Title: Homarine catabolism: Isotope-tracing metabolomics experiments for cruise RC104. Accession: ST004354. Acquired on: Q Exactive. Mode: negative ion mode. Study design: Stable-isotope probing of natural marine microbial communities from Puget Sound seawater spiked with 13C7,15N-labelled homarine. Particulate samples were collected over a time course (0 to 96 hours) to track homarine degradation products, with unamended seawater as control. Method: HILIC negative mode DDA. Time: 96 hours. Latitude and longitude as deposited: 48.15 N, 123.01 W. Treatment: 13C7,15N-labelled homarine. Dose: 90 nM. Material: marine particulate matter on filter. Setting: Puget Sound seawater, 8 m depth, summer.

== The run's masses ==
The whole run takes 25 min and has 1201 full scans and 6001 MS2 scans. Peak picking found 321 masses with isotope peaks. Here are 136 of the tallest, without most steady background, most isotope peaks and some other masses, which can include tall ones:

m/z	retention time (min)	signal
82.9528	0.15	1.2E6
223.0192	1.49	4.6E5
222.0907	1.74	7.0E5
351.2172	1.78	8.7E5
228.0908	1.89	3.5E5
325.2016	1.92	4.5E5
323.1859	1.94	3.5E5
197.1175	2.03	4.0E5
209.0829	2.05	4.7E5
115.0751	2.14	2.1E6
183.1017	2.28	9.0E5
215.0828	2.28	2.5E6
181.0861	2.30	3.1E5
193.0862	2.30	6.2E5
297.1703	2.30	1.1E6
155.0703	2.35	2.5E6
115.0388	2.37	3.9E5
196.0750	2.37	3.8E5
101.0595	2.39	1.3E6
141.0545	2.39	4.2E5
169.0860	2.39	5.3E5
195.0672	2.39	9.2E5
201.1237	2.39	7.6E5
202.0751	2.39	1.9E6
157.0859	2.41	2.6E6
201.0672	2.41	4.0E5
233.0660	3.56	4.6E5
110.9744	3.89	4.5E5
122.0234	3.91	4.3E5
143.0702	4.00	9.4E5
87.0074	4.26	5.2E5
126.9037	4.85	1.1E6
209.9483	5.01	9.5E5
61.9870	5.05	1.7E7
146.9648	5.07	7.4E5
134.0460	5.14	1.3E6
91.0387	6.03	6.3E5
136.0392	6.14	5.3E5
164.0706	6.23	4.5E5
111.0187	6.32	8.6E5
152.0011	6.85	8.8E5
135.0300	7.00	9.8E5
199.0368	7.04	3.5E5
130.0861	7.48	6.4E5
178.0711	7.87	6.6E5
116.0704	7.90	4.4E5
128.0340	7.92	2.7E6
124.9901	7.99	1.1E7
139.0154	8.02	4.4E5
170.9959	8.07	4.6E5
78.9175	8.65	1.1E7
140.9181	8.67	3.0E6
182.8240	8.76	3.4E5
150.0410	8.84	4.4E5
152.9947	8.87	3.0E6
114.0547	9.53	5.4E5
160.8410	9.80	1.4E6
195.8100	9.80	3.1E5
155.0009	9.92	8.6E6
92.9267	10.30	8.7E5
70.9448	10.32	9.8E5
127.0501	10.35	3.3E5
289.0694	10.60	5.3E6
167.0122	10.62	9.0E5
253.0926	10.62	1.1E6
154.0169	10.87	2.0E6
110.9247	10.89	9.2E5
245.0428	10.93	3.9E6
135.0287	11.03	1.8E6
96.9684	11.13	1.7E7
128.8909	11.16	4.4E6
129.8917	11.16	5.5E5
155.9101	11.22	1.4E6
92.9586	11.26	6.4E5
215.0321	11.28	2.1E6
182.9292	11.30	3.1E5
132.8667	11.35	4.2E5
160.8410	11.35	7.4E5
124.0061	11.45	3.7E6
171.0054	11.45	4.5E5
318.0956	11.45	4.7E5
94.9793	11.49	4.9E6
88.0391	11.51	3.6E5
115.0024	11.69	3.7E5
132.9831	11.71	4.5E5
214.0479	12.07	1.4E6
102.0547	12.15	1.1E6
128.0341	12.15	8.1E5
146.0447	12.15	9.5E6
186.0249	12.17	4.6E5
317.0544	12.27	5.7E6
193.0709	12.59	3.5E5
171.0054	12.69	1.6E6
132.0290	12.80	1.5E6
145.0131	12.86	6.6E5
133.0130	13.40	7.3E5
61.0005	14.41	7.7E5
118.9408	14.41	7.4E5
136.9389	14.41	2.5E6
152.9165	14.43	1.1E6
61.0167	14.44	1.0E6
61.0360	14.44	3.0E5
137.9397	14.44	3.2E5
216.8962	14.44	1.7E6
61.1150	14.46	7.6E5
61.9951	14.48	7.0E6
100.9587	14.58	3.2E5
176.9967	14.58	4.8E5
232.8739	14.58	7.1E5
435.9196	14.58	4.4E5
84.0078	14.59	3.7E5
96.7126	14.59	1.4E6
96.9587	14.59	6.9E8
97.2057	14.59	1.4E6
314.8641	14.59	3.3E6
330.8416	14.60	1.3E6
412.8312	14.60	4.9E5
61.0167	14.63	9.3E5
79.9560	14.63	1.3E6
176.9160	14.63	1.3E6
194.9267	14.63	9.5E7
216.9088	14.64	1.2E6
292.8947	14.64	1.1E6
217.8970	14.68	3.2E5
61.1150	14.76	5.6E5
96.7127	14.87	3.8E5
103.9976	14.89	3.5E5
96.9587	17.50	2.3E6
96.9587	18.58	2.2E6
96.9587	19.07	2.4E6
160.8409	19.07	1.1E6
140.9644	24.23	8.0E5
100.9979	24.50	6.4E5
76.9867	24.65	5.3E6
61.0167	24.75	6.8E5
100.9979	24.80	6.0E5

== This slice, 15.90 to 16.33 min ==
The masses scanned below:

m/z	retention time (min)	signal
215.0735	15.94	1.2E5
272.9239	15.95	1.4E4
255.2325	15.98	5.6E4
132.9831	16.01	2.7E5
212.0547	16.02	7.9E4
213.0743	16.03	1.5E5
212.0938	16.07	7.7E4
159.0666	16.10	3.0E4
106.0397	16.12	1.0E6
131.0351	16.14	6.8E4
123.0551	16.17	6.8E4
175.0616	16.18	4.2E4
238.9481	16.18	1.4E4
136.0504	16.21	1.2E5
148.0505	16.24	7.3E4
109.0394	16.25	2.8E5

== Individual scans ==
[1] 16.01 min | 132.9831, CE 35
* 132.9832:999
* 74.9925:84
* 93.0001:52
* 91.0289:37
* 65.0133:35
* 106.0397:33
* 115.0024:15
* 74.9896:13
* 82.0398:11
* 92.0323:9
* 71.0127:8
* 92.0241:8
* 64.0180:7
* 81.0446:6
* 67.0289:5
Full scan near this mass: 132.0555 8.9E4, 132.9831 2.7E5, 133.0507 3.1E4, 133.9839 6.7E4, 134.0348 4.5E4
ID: By mass alone: 71.0127 C3H3O2-.

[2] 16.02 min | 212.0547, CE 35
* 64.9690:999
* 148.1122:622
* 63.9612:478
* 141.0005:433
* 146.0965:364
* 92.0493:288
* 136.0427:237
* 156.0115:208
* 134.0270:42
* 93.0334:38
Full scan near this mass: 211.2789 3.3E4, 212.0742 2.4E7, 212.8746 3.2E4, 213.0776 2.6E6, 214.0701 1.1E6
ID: Best ion formula, uncertain: C9H10NO5-. This spectrum alone may not be enough to confirm it. The spectrum may be mixed.

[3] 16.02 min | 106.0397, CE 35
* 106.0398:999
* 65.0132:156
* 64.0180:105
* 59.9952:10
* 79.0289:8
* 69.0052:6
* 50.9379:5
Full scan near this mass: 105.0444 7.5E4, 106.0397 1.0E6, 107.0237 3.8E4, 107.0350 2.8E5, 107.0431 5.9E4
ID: By mass alone: 79.0289 C4H3N2-, 64.0180 C4H2N-.

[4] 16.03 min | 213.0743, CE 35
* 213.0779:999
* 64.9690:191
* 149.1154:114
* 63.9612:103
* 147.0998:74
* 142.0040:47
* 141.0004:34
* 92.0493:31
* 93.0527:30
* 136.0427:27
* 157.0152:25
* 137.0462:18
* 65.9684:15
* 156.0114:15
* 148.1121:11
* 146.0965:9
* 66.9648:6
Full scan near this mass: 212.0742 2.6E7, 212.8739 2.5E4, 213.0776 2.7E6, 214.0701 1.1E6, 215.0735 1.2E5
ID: By mass alone: 92.0493 C6H6N-. The spectrum may be mixed.

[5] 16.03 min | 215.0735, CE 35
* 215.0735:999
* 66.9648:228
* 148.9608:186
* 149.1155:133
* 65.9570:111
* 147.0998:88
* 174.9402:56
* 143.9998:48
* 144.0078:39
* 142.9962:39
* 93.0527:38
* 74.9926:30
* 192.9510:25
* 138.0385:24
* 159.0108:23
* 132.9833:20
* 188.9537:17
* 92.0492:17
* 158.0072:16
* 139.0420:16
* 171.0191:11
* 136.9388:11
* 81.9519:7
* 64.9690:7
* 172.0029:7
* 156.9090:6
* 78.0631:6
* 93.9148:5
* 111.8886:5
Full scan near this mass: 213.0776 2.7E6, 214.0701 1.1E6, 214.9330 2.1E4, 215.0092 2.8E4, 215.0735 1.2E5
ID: No annotation.

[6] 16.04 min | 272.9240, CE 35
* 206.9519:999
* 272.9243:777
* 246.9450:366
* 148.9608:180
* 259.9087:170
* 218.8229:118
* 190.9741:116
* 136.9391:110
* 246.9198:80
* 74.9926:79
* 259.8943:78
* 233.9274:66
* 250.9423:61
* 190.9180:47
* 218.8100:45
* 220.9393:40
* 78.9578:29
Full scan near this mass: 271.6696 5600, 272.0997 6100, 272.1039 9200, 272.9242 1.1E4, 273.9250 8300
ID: Likely inorganic or metal-containing ion.

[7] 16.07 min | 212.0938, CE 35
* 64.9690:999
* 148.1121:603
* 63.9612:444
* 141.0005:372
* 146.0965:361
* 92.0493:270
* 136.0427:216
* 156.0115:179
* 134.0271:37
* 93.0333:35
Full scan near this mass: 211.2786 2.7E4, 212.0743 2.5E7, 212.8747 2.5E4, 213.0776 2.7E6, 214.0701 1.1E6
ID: By mass alone: 148.1121 C10H14N-, 146.0965 C10H12N-, 92.0493 C6H6N-. The spectrum may be mixed.

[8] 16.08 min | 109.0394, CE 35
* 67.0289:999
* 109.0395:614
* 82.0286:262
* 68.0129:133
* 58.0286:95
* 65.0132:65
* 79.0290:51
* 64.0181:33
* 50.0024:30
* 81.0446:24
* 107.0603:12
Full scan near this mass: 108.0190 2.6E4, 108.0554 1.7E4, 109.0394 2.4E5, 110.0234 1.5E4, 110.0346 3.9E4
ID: Precursor loses HCN to 82.0286, C2H2O to 67.0289. By mass alone: 82.0286 C4H4NO-, 79.0290 C4H3N2-, 68.0129 C3H2NO-, 67.0289 C3H3N2-.

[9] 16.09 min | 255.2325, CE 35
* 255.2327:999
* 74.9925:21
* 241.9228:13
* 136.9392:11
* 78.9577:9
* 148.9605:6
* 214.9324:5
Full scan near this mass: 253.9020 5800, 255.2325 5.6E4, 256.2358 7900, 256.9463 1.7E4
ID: Likely inorganic or metal-containing ion.

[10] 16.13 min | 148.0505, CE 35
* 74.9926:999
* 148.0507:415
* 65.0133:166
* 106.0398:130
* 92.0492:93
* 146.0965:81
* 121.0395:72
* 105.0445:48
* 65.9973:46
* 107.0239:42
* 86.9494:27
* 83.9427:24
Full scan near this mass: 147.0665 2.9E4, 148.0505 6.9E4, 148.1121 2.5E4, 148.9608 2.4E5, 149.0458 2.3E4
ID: Precursor loses C2H2O to 106.0398. By mass alone: 92.0492 C6H6N-.

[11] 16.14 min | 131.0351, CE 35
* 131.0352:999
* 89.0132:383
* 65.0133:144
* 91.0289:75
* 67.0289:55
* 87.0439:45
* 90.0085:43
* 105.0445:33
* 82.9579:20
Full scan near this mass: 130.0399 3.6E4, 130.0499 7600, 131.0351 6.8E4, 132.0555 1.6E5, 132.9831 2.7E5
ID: Composition C6H3N4-; not identified further. Likely class: Organonitrogen compounds.
Peak assignments:
- 131.0352: precursor
- 91.0289: C5H3N2- loss of CN2
- 90.0085: C4N3- loss of C2H3N
- 65.0133: C3HN2- loss of C3H2N2

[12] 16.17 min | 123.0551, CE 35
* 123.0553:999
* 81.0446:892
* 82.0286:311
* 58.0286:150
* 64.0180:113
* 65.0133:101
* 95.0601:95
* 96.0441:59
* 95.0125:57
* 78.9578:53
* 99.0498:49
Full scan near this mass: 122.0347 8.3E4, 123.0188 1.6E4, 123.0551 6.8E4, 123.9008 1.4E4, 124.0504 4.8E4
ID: Precursor loses CO to 95.0601, C2H2O to 81.0446. By mass alone: 95.0601 C5H7N2-, 82.0286 C4H4NO-, 81.0446 C4H5N2-, 64.0180 C4H2N-.

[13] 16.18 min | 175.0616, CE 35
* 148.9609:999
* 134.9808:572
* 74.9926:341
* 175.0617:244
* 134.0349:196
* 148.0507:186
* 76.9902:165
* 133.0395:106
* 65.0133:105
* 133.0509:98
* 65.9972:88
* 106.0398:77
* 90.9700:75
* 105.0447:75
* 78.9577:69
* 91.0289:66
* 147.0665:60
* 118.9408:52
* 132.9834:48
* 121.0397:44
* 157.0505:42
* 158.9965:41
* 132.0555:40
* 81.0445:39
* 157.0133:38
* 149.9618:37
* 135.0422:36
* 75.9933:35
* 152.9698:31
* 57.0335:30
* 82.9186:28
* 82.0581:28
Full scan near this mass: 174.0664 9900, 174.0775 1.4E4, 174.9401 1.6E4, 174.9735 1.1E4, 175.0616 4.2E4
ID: Best ion formula, uncertain: C7H11O5-. A better scan would help confirm this. Some main peaks are unassigned, so the spectrum may be mixed.

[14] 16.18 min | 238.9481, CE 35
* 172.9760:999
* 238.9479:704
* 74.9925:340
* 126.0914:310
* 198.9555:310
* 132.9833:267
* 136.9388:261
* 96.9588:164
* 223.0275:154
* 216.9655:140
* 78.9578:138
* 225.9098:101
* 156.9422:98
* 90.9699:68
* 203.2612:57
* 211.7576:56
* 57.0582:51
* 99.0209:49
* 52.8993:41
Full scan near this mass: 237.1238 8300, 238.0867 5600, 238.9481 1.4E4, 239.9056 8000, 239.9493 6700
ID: Likely inorganic or metal-containing ion.

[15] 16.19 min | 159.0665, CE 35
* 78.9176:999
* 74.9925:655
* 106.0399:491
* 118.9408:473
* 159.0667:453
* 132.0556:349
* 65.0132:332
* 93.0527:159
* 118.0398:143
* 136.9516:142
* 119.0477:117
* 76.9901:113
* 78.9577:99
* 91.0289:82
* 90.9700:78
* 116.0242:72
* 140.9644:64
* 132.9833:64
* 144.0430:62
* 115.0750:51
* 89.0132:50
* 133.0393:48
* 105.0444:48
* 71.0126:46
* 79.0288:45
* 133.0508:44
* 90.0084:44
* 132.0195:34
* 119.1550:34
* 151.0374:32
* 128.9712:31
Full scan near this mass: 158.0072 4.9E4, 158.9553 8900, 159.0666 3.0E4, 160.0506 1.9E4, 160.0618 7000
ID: Best ion formula, uncertain: C8H7N4-. This spectrum alone may not be enough to confirm it.

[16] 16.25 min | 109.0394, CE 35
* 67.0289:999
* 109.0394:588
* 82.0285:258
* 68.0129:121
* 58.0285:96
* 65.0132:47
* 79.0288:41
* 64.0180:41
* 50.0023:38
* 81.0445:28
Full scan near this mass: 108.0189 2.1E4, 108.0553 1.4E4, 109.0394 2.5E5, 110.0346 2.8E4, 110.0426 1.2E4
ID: Precursor loses HCN to 82.0285, C2H2O to 67.0289. By mass alone: 82.0285 C4H4NO-, 68.0129 C3H2NO-, 67.0289 C3H3N2-.

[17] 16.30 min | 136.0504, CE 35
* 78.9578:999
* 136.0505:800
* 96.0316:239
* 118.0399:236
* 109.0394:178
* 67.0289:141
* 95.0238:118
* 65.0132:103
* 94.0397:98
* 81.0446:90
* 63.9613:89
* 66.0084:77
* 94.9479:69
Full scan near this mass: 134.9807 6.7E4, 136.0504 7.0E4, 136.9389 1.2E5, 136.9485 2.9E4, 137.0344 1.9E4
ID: Likely formula C6H7N3O ([M-H]-, ion C6H6N3O-). A better scan would help confirm this.
Peak assignments:
- 136.0505: precursor
- 118.0399: C6H4N3- loss of H2O
- 109.0394: C5H5N2O- loss of HCN
- 96.0316: C4H4N2O-•
- 95.0238: C4H3N2O- loss of C2H3N
- 94.0397: C4H4N3- loss of C2H2O
- 81.0446: C4H5N2- loss of C2HNO
- 67.0289: C3H3N2- loss of C3H3NO
- 65.0132: C3HN2- loss of C3H5NO

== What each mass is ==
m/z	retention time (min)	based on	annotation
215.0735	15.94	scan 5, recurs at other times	no label (perhaps background, or a peak's tail)
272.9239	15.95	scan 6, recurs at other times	probably an inorganic or metal-containing ion (perhaps background, or a peak's tail)
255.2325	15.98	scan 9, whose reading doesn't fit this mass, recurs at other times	no label (perhaps background, or a peak's tail)
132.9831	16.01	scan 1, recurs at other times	no label (perhaps background, or a peak's tail)
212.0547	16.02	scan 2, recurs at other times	tentatively C9H10NO5- (the spectrum may be mixed) (perhaps background, or a peak's tail)
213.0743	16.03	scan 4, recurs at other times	no label (perhaps background, or a peak's tail)
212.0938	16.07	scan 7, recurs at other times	no label (perhaps background, or a peak's tail)
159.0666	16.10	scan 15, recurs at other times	tentatively C8H7N4- (perhaps background, or a peak's tail)
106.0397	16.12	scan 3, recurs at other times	no label (perhaps background, or a peak's tail)
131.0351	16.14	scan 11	C6H3N4-
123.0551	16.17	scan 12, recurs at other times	no label (perhaps background, or a peak's tail)
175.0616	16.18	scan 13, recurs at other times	tentatively C7H11O5- (the spectrum may be mixed) (perhaps background, or a peak's tail)
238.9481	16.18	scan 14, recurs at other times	probably an inorganic or metal-containing ion (perhaps background, or a peak's tail)
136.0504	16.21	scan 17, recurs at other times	probably C6H7N3O [M-H]- (perhaps background, or a peak's tail)
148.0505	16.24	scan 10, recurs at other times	no label (perhaps background, or a peak's tail)
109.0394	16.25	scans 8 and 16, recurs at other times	no label (perhaps background, or a peak's tail)